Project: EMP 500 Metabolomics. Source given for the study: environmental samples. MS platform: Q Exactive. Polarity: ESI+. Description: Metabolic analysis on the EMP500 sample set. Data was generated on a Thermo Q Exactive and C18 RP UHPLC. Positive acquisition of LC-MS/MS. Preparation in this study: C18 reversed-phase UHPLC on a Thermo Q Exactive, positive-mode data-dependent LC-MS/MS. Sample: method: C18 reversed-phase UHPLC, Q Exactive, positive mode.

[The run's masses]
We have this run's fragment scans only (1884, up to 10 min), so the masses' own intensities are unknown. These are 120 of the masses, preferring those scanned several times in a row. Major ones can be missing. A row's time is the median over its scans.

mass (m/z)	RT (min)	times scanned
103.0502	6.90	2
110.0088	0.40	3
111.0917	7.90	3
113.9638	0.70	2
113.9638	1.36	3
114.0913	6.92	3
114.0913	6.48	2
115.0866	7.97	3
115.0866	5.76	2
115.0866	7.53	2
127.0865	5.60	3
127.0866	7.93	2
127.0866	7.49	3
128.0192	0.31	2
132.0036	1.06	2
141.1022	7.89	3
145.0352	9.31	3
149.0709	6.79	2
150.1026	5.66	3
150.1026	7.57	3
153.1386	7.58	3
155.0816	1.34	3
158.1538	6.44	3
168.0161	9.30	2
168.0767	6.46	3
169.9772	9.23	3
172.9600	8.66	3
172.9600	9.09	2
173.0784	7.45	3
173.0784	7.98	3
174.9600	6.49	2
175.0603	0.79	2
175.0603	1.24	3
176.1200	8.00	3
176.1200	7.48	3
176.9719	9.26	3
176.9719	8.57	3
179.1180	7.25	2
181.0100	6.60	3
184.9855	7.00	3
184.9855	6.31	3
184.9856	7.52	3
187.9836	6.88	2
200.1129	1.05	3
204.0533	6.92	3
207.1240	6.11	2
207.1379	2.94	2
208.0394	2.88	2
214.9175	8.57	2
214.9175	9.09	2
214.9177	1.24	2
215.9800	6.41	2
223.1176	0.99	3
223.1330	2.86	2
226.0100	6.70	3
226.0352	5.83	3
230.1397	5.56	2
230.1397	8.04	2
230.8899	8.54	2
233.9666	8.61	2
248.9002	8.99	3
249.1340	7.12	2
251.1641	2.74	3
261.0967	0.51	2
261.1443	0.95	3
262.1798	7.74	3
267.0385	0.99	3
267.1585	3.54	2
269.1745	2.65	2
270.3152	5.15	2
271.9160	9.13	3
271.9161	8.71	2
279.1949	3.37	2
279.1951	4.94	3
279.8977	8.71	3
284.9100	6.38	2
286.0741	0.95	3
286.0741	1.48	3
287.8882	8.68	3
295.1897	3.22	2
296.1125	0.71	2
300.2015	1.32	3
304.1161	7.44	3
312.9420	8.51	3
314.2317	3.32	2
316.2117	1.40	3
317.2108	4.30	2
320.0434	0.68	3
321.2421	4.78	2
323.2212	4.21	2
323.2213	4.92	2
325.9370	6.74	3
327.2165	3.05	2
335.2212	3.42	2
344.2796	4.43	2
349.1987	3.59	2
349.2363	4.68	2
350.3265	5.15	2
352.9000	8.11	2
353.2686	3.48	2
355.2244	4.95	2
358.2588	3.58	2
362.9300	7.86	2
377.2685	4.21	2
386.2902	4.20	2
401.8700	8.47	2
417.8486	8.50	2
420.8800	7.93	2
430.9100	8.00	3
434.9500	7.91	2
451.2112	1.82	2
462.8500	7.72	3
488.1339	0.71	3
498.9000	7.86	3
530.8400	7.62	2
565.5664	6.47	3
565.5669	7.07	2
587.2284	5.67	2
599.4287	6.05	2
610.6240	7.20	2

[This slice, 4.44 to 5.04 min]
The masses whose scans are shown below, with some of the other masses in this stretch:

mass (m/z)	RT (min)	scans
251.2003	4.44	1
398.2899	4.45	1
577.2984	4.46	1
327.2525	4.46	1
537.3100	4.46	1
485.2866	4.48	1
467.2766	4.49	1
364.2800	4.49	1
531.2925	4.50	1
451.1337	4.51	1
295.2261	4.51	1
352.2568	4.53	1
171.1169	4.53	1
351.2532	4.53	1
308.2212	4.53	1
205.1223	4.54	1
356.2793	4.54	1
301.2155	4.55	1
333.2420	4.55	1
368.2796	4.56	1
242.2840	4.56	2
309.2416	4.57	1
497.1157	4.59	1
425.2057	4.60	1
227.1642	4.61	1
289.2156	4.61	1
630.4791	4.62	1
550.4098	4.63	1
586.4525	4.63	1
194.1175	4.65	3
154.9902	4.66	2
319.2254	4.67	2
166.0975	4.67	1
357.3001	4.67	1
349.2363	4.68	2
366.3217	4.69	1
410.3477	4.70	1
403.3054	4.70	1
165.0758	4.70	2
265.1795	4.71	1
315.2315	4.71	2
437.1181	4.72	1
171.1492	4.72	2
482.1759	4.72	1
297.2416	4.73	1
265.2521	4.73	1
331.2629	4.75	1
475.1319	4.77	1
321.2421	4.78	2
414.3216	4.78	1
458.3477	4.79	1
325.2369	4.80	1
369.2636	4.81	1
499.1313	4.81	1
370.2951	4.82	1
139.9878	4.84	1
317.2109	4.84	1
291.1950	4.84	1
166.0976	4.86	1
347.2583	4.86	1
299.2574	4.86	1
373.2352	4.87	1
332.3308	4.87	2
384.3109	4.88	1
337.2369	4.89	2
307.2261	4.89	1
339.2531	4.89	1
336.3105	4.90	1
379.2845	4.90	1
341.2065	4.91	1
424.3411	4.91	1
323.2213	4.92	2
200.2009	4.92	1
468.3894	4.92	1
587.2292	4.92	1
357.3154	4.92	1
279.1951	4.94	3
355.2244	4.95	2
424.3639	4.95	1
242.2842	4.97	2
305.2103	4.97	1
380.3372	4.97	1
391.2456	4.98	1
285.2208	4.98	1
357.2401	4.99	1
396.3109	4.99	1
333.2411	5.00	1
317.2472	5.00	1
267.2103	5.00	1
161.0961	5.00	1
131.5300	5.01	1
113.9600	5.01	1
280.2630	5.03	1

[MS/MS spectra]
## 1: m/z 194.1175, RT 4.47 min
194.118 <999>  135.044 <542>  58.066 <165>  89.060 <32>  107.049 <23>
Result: Likely formula C11H16NO2 ([M]+, ion C11H16NO2+). Estimated probability 0.88.
Structure candidates for C11H16NO2 [M]+, most likely first:
(4-carboxyphenyl)methyl-trimethylazanium, C[N+](C)(C)Cc1ccc(C(=O)O)cc1, p=57%
(3-carboxyphenyl)methyl-trimethylazanium, C[N+](C)(C)Cc1cccc(C(=O)O)c1, p=6%
none of these, p=37%
Peak assignments:
58.066 = C3H8N+
107.049 = C7H7O+
135.044 = C8H7O2+
194.118 = precursor

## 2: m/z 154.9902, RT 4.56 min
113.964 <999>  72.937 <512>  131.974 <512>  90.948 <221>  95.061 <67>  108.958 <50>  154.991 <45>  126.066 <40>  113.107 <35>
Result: Likely inorganic or metal-containing ion. Estimated probability 0.80.

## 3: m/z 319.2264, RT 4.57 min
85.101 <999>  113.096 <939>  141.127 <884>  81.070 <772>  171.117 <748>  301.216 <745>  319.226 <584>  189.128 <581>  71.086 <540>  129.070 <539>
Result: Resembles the [M+H-H2O]+ spectrum of FA 20:4;O (m/z 303.2319); the precursor differs by +O. (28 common, 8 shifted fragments) That gives C20H31O3+. The formula is firmer than the structure.
Peak assignments:
71.086 = C5H11+
81.070 = C6H9+
129.070 = C10H9+
171.117 = C13H15+
189.128 = C13H17O+
301.216 = C20H29O2+
319.226 = precursor

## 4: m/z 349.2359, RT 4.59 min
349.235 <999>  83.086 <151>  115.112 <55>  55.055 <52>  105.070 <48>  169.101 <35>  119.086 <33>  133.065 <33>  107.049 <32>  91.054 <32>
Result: Composition C21H33O4+; not identified further. Estimated probability 1.00.
Peak assignments:
55.055 = C4H7+
83.086 = C6H11+
91.054 = C7H7+
105.070 = C8H9+
107.049 = C7H7O+
115.112 = C7H15O+
119.086 = C9H11+
133.065 = C9H9O+
169.101 = C13H13+
349.235 = precursor

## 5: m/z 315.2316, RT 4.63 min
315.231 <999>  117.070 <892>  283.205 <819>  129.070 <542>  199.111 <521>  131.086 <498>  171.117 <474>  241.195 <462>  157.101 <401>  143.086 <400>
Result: Composition C21H31O2+; not identified further. Estimated probability 1.00.
Peak assignments:
117.070 = C9H9+
129.070 = C10H9+
131.086 = C10H11+
143.086 = C11H11+
157.101 = C12H13+
171.117 = C13H15+
199.111 = C14H15O+
241.195 = C18H25+
283.205 = C20H27O+
315.231 = precursor

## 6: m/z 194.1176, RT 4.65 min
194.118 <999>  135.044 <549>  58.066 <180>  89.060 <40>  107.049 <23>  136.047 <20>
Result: Likely formula C11H16NO2 ([M]+, ion C11H16NO2+). Estimated probability 0.88.
Structure candidates for C11H16NO2 [M]+, most likely first:
(4-carboxyphenyl)methyl-trimethylazanium, C[N+](C)(C)Cc1ccc(C(=O)O)cc1, p=57%
(3-carboxyphenyl)methyl-trimethylazanium, C[N+](C)(C)Cc1cccc(C(=O)O)c1, p=6%
none of these, p=37%
Peak assignments:
58.066 = C3H8N+
107.049 = C7H7O+
135.044 = C8H7O2+
194.118 = precursor

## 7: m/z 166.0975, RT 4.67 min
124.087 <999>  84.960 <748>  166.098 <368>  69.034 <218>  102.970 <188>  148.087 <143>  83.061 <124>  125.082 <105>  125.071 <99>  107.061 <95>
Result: Likely formula C8H11N3O ([M+H]+, ion C8H12N3O+). Estimated probability 0.78.
Peak assignments:
69.034 = C4H5O+
83.061 = C4H7N2+
107.061 = C6H7N2+
124.087 = C6H10N3+
125.071 = C6H9N2O+
148.087 = C8H10N3+
166.098 = precursor

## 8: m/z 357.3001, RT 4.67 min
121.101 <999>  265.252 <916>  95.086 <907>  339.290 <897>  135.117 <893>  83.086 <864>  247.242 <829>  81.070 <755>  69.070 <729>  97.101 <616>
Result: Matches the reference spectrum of MG 18:1: C21H40O4, ion [M+H]+. Double-bond position and branching are not determined. Class: monoacylglycerol.
Peak assignments:
69.070 = C5H9+
81.070 = C6H9+
83.086 = C6H11+
95.086 = C7H11+
97.101 = C7H13+
121.101 = C9H13+
135.117 = C10H15+
247.242 = C18H31+
265.252 = C18H33O+
339.290 = C21H39O3+

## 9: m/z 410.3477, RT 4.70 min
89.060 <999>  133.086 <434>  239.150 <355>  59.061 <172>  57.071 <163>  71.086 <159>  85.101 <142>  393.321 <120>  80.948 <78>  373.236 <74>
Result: [M+NH4]+ of C21H44O6; a weak lead is 2-[2-[2-[2-(2-undecoxyethoxy)ethoxy]ethoxy]ethoxy]ethanol, CCCCCCCCCCCOCCOCCOCCOCCOCCO or something close to it. Estimated probability 0.57.
Peak assignments:
57.071 = C4H9+
71.086 = C5H11+
85.101 = C6H13+
239.150 = C10H23O6+
393.321 = C21H45O6+

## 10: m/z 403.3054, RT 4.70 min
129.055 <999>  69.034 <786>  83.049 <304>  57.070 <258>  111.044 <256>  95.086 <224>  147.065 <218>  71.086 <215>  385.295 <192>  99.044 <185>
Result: [M+H]+ of C22H42O6; a weak lead is Span 40, CCCCCCCCCCCCCCCC(=O)OCC(O)C1OCC(O)C1O or something close to it. Estimated probability 0.66. Class: Fatty Acyls.
Peak assignments:
57.070 = C4H9+
69.034 = C4H5O+
71.086 = C5H11+
83.049 = C5H7O+
95.086 = C7H11+
99.044 = C5H7O2+
111.044 = C6H7O2+
129.055 = C6H9O3+
147.065 = C6H11O4+
385.295 = C22H41O5+

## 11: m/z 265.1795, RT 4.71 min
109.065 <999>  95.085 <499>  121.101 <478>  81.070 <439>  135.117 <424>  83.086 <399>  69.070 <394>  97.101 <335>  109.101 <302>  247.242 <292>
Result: Composition C16H25O3+; not identified further. Estimated probability 0.99.
Peak assignments:
69.070 = C5H9+
81.070 = C6H9+
83.086 = C6H11+
95.085 = C7H11+
97.101 = C7H13+
109.065 = C7H9O+
109.101 = C8H13+
121.101 = C9H13+
135.117 = C10H15+

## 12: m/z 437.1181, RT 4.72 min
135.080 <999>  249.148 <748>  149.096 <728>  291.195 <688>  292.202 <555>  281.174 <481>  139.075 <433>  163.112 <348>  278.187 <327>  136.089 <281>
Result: No annotation.

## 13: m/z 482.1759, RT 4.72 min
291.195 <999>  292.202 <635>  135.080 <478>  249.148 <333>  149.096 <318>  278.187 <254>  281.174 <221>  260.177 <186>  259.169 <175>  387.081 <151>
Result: Formula candidates: C21H28N3O10+ 0.11.

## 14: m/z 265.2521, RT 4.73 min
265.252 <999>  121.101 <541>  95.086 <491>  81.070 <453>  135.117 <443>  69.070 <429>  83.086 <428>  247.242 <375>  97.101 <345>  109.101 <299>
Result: Composition C18H33O+; not identified further. Estimated probability 1.00. Class: Fatty Acyls.
Peak assignments:
69.070 = C5H9+
81.070 = C6H9+
83.086 = C6H11+
95.086 = C7H11+
97.101 = C7H13+
109.101 = C8H13+
121.101 = C9H13+
135.117 = C10H15+
247.242 = C18H31+
265.252 = precursor

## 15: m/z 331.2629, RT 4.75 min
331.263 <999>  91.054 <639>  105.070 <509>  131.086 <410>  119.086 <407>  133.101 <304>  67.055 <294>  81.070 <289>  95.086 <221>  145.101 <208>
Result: Likely formula C22H34O2 ([M+H]+, ion C22H35O2+). Estimated probability 0.81. Class: Fatty Acyls.
Peak assignments:
67.055 = C5H7+
81.070 = C6H9+
91.054 = C7H7+
95.086 = C7H11+
105.070 = C8H9+
119.086 = C9H11+
131.086 = C10H11+
133.101 = C10H13+
145.101 = C11H13+
331.263 = precursor

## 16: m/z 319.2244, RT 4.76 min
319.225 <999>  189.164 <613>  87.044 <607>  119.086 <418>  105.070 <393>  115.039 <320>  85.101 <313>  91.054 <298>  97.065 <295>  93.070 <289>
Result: Formula candidates: C18H32NaO3+ 0.18. Fragments with one fitting formula: 119.086 C9H11+, 115.039 C5H7O3+, 105.070 C8H9+, 93.070 C7H9+, 91.054 C7H7+, 87.044 C4H7O2+, 85.101 C6H13+. Possible markers: 91.054 (benzyl or tropylium).

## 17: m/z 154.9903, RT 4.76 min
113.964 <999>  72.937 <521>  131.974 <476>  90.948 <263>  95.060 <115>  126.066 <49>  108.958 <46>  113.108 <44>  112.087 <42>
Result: Likely inorganic or metal-containing ion. Estimated probability 0.80.

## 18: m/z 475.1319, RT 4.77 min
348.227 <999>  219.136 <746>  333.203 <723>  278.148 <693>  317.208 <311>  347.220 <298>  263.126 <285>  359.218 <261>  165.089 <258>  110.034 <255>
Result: No confident match or formula.

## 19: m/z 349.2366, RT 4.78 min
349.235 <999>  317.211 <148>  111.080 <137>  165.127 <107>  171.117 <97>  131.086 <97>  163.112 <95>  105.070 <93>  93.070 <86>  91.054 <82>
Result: Composition C21H33O4+; not identified further. Estimated probability 0.96.
Peak assignments:
91.054 = C7H7+
93.070 = C7H9+
105.070 = C8H9+
111.080 = C7H11O+
131.086 = C10H11+
163.112 = C11H15O+
165.127 = C11H17O+
171.117 = C13H15+
317.211 = C20H29O3+
349.235 = precursor

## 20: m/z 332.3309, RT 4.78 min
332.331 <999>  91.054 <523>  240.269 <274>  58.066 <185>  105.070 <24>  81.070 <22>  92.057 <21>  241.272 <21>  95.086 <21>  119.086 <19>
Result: [M]+ of C23H42N; probably Benzyl-dimethyl-tetradecylammonium, CCCCCCCCCCCCCC[N+](C)(C)Cc1ccccc1 or a near isomer. Estimated probability 0.85. Class: Benzene and substituted derivatives.
Peak assignments:
58.066 = C3H8N+
81.070 = C6H9+
91.054 = C7H7+
105.070 = C8H9+
240.269 = C16H34N+
332.331 = precursor

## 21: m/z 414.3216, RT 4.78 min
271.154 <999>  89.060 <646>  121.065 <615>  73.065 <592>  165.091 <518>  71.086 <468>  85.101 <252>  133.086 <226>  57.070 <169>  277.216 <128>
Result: [M+NH4]+ of C23H40O5; a weak lead is nonoxynol 4, CCCCCCCCCc1ccc(OCCOCCOCCOCCO)cc1 or something close to it. Estimated probability 0.51.
Peak assignments:
57.070 = C4H9+
71.086 = C5H11+
73.065 = C4H9O+
85.101 = C6H13+
121.065 = C8H9O+
165.091 = C10H13O2+
271.154 = C14H23O5+

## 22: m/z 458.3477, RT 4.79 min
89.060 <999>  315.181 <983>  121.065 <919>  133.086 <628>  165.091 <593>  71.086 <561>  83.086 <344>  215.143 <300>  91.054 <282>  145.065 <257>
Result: Composition C25H48NO6+; not identified further. Estimated probability 1.00. Class: Benzene and substituted derivatives.
Peak assignments:
71.086 = C5H11+
83.086 = C6H11+
91.054 = C7H7+
121.065 = C8H9O+
145.065 = C10H9O+
165.091 = C10H13O2+
215.143 = C15H19O+
315.181 = C16H27O6+

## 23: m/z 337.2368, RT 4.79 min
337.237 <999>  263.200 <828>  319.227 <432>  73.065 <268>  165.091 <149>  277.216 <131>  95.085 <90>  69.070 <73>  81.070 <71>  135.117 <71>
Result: Composition C20H33O4+; not identified further. Estimated probability 1.00.
Peak assignments:
69.070 = C5H9+
73.065 = C4H9O+
81.070 = C6H9+
95.085 = C7H11+
135.117 = C10H15+
165.091 = C10H13O2+
263.200 = C17H27O2+
277.216 = C18H29O2+
319.227 = C20H31O3+
337.237 = precursor

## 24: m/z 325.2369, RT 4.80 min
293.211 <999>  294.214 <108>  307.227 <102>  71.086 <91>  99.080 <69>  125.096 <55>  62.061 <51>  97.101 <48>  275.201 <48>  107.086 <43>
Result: Tentatively the lipid FA 18:3;O2 methyl ester (C19H32O4, [M+H]+). Estimated probability 0.67.
Peak assignments:
71.086 = C5H11+
97.101 = C7H13+
99.080 = C6H11O+
107.086 = C8H11+
125.096 = C8H13O+
275.201 = C18H27O2+
293.211 = C18H29O3+
307.227 = C19H31O3+

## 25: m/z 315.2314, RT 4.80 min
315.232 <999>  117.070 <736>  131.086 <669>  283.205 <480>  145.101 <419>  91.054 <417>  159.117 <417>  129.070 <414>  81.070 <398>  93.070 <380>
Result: Tentatively the lipid FA 20:5;O methyl ester (C21H32O3, [M+H-H2O]+). Estimated probability 0.84.
Peak assignments:
81.070 = C6H9+
91.054 = C7H7+
93.070 = C7H9+
117.070 = C9H9+
129.070 = C10H9+
131.086 = C10H11+
145.101 = C11H13+
159.117 = C12H15+
283.205 = C20H27O+
315.232 = precursor

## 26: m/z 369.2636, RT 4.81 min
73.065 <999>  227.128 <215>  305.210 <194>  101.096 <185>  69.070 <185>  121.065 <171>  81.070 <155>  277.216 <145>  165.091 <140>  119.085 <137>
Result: Composition C21H37O5+; not identified further. Estimated probability 0.94.
Peak assignments:
69.070 = C5H9+
73.065 = C4H9O+
81.070 = C6H9+
101.096 = C6H13O+
119.085 = C9H11+
121.065 = C8H9O+
165.091 = C10H13O2+
227.128 = C12H19O4+
277.216 = C18H29O2+
305.210 = C19H29O3+

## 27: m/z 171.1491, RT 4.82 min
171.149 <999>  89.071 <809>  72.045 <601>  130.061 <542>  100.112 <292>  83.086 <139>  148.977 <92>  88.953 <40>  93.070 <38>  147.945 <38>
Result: Likely formula C9H18N2O ([M+H]+, ion C9H19N2O+). Estimated probability 0.92.
Peak assignments:
72.045 = C3H6NO+
83.086 = C6H11+
89.071 = C3H9N2O+
93.070 = C7H9+
100.112 = C6H14N+
171.149 = precursor

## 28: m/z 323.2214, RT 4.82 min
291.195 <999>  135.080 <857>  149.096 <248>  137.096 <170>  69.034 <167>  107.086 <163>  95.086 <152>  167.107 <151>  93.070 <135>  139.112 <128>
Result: Likely formula C19H30O4 ([M+H]+, ion C19H31O4+). Estimated probability 0.79.
Peak assignments:
69.034 = C4H5O+
93.070 = C7H9+
95.086 = C7H11+
107.086 = C8H11+
135.080 = C9H11O+
137.096 = C9H13O+
139.112 = C9H15O+
149.096 = C10H13O+
167.107 = C10H15O2+
291.195 = C18H27O3+

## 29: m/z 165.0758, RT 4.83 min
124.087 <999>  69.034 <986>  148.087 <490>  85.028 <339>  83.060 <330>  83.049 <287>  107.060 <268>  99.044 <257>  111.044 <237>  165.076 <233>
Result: Likely formula C6H12O5 ([M+H]+, ion C6H13O5+). Estimated probability 0.91. Class: Organooxygen compounds.
Structure candidates, most likely first:
1,5-anhydro-glucitol, OCC1OCC(O)C(O)C1O as [M+H]+, p=6%
2-[(1R)-1,2-dihydroxyethyl]oxolane-3,4-diol, OCC(O)C1OCC(O)C1O as [M+H]+, p=5%
Mannitol, OCC(O)C(O)C(O)C(O)CO as [M+H-H2O]+, p=4%
Arabino-2-deoxyhexose, OCC1OC(O)CC(O)C1O as [M+H]+, p=4%
none of these, p=81%
Peak assignments:
69.034 = C4H5O+
83.049 = C5H7O+
85.028 = C4H5O2+
99.044 = C5H7O2+
111.044 = C6H7O2+
165.076 = precursor

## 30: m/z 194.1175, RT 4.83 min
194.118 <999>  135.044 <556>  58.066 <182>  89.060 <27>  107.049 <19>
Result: Likely formula C11H16NO2 ([M]+, ion C11H16NO2+). Estimated probability 0.88.
Structure candidates for C11H16NO2 [M]+, most likely first:
(4-carboxyphenyl)methyl-trimethylazanium, C[N+](C)(C)Cc1ccc(C(=O)O)cc1, p=57%
(3-carboxyphenyl)methyl-trimethylazanium, C[N+](C)(C)Cc1cccc(C(=O)O)c1, p=6%
none of these, p=37%
Peak assignments:
58.066 = C3H8N+
135.044 = C8H7O2+
194.118 = precursor

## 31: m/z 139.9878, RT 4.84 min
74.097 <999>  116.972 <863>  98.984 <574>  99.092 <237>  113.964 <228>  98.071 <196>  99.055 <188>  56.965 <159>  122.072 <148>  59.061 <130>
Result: Likely inorganic or metal-containing ion. A better scan would help confirm this. Estimated probability 0.78.

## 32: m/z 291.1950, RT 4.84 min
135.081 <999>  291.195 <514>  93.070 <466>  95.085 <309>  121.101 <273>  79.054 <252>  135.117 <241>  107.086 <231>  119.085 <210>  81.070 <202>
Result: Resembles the [M+H-H2O]+ spectrum of FA 18:3;O (m/z 277.2162); the precursor differs by +O -H2. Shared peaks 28, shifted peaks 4. That gives C18H27O3+. Probably CH2 oxidized to a carbonyl; the site is not known. The scaffold is a hypothesis.
Peak assignments:
79.054 = C6H7+
81.070 = C6H9+
93.070 = C7H9+
95.085 = C7H11+
107.086 = C8H11+
119.085 = C9H11+
121.101 = C9H13+
135.081 = C9H11O+
135.117 = C10H15+
291.195 = precursor

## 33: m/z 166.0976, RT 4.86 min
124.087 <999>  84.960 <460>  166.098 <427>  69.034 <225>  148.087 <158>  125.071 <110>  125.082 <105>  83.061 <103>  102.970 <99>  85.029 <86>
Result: Likely formula C8H11N3O ([M+H]+, ion C8H12N3O+). Estimated probability 0.78.
Peak assignments:
69.034 = C4H5O+
83.061 = C4H7N2+
124.087 = C6H10N3+
125.071 = C6H9N2O+
148.087 = C8H10N3+
166.098 = precursor

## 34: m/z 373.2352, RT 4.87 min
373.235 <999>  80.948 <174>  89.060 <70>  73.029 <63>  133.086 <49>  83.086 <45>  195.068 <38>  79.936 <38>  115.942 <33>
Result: Ion formula probably C21H34NaO4+.

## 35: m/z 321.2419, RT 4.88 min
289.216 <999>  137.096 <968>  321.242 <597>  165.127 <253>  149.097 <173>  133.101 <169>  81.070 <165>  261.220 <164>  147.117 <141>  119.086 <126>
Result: Composition C20H33O3+; not identified further. Estimated probability 1.00.
Peak assignments:
81.070 = C6H9+
119.086 = C9H11+
133.101 = C10H13+
137.096 = C9H13O+
147.117 = C11H15+
149.097 = C10H13O+
165.127 = C11H17O+
261.220 = C18H29O+
289.216 = C19H29O2+
321.242 = precursor

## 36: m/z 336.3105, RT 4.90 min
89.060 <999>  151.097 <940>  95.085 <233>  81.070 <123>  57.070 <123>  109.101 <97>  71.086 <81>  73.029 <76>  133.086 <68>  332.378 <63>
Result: [M+NH4]+ of C18H38O4; probably Triethylene Glycol Monododecyl Ether, CCCCCCCCCCCCOCCOCCOCCO or a near isomer. Estimated probability 0.75. Class: Organooxygen compounds.
Peak assignments:
57.070 = C4H9+
71.086 = C5H11+
73.029 = C3H5O2+
81.070 = C6H9+
95.085 = C7H11+
109.101 = C8H13+
151.097 = C6H15O4+

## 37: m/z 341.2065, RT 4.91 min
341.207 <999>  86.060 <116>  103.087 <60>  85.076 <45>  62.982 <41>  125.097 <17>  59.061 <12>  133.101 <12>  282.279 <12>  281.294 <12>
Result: Ion formula probably C17H29N2O5+. Estimated probability 0.51.
Peak assignments:
59.061 = C2H7N2+
85.076 = C4H9N2+
86.060 = C4H8NO+
103.087 = C4H11N2O+
125.097 = C8H13O+
133.101 = C10H13+
341.207 = precursor

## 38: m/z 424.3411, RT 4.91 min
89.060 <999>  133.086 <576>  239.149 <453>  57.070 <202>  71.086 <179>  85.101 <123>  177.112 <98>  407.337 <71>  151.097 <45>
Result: Ion formula probably C25H46NO4+. Estimated probability 0.81.
Peak assignments:
57.070 = C4H9+
71.086 = C5H11+
85.101 = C6H13+
151.097 = C6H15O4+

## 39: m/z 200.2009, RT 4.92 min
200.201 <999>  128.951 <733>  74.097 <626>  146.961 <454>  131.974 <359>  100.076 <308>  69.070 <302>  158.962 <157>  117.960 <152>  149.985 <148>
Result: Ion formula probably C12H26NO+.

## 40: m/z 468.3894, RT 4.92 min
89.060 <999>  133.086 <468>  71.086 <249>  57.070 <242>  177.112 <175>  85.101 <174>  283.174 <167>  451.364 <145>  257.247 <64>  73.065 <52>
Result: [M+NH4]+ of C24H50O7; a weak lead is Hexaethylene glycol monododecyl ether, CCCCCCCCCCCCOCCOCCOCCOCCOCCOCCO or something close to it. Estimated probability 0.57. Class: Organooxygen compounds.
Peak assignments:
57.070 = C4H9+
71.086 = C5H11+
73.065 = C4H9O+
85.101 = C6H13+
257.247 = C16H33O2+
283.174 = C12H27O7+
451.364 = C24H51O7+

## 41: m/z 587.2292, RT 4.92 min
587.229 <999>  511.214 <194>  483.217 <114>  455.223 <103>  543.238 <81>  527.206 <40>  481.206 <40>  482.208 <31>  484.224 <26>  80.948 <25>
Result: Likely formula C35H30N4O5 ([M+H]+, ion C35H31N4O5+). Estimated probability 0.71. Class: Tetrapyrroles and derivatives.
Peak assignments:
481.206 = C34H27NO2+•
482.208 = C29H28N3O4+
511.214 = C33H27N4O2+
527.206 = C33H27N4O3+
543.238 = C34H31N4O3+
587.229 = precursor

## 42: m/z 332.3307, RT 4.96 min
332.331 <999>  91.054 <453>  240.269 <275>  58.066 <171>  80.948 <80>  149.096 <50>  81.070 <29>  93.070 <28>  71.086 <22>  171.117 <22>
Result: [M]+ of C23H42N; probably Benzyl-dimethyl-tetradecylammonium, CCCCCCCCCCCCCC[N+](C)(C)Cc1ccccc1 or a near isomer. Estimated probability 0.82. Class: Benzene and substituted derivatives.
Peak assignments:
58.066 = C3H8N+
71.086 = C5H11+
81.070 = C6H9+
91.054 = C7H7+
93.070 = C7H9+
240.269 = C16H34N+
332.331 = precursor

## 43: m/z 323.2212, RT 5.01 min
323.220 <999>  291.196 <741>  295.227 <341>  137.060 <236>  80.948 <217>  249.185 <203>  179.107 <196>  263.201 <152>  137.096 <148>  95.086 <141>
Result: Composition C19H31O4+; not identified further. Estimated probability 0.96.
Peak assignments:
95.086 = C7H11+
137.060 = C8H9O2+
137.096 = C9H13O+
179.107 = C11H15O2+
249.185 = C16H25O2+
263.201 = C17H27O2+
291.196 = C18H27O3+
295.227 = C18H31O3+
323.220 = precursor

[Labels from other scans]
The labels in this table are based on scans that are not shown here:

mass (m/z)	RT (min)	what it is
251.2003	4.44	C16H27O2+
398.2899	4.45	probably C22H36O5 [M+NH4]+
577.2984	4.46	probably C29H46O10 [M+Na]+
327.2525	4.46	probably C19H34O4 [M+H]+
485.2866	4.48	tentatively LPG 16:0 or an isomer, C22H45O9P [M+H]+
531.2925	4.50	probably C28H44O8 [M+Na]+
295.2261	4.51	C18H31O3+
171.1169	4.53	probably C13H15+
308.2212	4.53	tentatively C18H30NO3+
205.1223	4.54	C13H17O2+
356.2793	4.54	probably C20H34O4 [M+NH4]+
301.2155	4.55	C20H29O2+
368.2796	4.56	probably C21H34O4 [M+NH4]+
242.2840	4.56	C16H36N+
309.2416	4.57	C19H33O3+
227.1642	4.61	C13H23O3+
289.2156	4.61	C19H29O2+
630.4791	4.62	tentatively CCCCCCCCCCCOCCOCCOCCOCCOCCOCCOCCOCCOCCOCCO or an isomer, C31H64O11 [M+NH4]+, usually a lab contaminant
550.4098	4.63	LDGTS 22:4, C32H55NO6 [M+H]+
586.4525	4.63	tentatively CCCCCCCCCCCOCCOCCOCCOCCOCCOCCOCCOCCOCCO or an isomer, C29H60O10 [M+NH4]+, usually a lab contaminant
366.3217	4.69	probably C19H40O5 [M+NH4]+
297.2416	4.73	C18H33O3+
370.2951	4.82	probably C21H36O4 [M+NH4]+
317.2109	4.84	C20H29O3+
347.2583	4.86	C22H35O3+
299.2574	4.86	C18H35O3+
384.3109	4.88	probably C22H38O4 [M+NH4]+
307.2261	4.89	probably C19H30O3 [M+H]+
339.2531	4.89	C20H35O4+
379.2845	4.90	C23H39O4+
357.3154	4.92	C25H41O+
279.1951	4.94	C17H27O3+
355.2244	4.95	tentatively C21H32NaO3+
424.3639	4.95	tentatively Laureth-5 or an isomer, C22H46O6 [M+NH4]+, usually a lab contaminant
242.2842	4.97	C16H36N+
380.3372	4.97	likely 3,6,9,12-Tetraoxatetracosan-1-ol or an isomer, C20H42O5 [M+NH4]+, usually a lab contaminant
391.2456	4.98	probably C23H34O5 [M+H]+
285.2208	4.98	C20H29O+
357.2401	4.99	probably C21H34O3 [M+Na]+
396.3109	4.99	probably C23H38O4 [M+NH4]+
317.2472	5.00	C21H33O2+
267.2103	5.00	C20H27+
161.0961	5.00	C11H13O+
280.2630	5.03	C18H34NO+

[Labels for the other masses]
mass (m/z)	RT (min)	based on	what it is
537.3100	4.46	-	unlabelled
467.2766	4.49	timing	probably [M+H-H2O]+ of the molecule that gives 485.2866 (tentatively LPG 16:0 or an isomer)
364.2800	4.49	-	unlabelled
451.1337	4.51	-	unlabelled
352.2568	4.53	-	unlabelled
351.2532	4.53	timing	probably [M+H]+ of the molecule that gives 368.2796 (C21H34O4)
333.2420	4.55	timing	probably [M+H-H2O]+ of the molecule that gives 368.2796 (C21H34O4)
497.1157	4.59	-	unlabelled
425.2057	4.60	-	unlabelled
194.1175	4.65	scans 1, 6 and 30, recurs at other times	probably C11H16NO2 [M]+ (perhaps background, or a peak's tail)
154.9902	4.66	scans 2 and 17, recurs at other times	probably an inorganic or metal-containing ion (perhaps background, or a peak's tail)
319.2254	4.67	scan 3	C20H31O3+
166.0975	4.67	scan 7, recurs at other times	probably C8H11N3O [M+H]+ (perhaps background, or a peak's tail)
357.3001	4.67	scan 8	putatively MG 18:1, C21H40O4 [M+H]+
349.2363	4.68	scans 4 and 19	C21H33O4+
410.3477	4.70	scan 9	tentatively 2-[2-[2-[2-(2-undecoxyethoxy)ethoxy]ethoxy]ethoxy]ethanol or an isomer, C21H44O6 [M+NH4]+, usually a lab contaminant
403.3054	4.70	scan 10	tentatively Span 40 or an isomer, C22H42O6 [M+H]+, usually a lab contaminant
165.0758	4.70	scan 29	probably C6H12O5 [M+H]+
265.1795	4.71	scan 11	C16H25O3+
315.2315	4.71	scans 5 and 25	tentatively FA 20:5;O methyl ester, C21H32O3 [M+H-H2O]+
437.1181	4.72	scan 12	unlabelled
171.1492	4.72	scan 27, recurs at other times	probably C9H18N2O [M+H]+ (perhaps background, or a peak's tail)
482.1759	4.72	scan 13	unlabelled
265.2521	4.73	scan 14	C18H33O+
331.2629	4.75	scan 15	probably C22H34O2 [M+H]+
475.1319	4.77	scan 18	unlabelled
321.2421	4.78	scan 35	C20H33O3+
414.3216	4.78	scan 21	tentatively nonoxynol 4 or an isomer, C23H40O5 [M+NH4]+, usually a lab contaminant
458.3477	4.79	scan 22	C25H48NO6+
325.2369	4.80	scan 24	tentatively FA 18:3;O2 methyl ester, C19H32O4 [M+H]+
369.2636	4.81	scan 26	C21H37O5+
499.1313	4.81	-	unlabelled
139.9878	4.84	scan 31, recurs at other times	probably an inorganic or metal-containing ion (perhaps background, or a peak's tail)
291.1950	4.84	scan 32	C18H27O3+
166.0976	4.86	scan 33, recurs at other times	probably C8H11N3O [M+H]+ (perhaps background, or a peak's tail)
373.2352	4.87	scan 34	tentatively C21H34NaO4+
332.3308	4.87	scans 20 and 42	likely Benzyl-dimethyl-tetradecylammonium or an isomer, C23H42N [M]+, usually a lab contaminant
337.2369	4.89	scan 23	C20H33O4+
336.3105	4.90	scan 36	likely Triethylene Glycol Monododecyl Ether or an isomer, C18H38O4 [M+NH4]+, usually a lab contaminant
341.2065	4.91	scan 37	tentatively C17H29N2O5+
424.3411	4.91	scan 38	tentatively C25H46NO4+
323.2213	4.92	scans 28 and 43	probably C19H30O4 [M+H]+
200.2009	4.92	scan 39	tentatively C12H26NO+
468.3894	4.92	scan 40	tentatively Hexaethylene glycol monododecyl ether or an isomer, C24H50O7 [M+NH4]+, usually a lab contaminant
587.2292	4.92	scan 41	probably C35H30N4O5 [M+H]+
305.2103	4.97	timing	probably [M+H-H2O]+ of the molecule that gives 323.2213 (C19H30O4)
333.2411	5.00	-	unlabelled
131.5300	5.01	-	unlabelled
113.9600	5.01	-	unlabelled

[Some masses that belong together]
- At 4.48 min, 2 masses probably come from one molecule, tentatively LPG 16:0 or an isomer (C22H45O9P): 485.2866 [M+H]+ and 467.2766 [M+H-H2O]+.
- At 4.56 min, 3 masses probably come from one molecule, C21H34O4: 368.2796 [M+NH4]+, 351.2532 [M+H]+ and 333.2420 [M+H-H2O]+.
- At 4.92 min, 2 masses probably come from one molecule, C19H30O4: 323.2213 [M+H]+ and 305.2103 [M+H-H2O]+.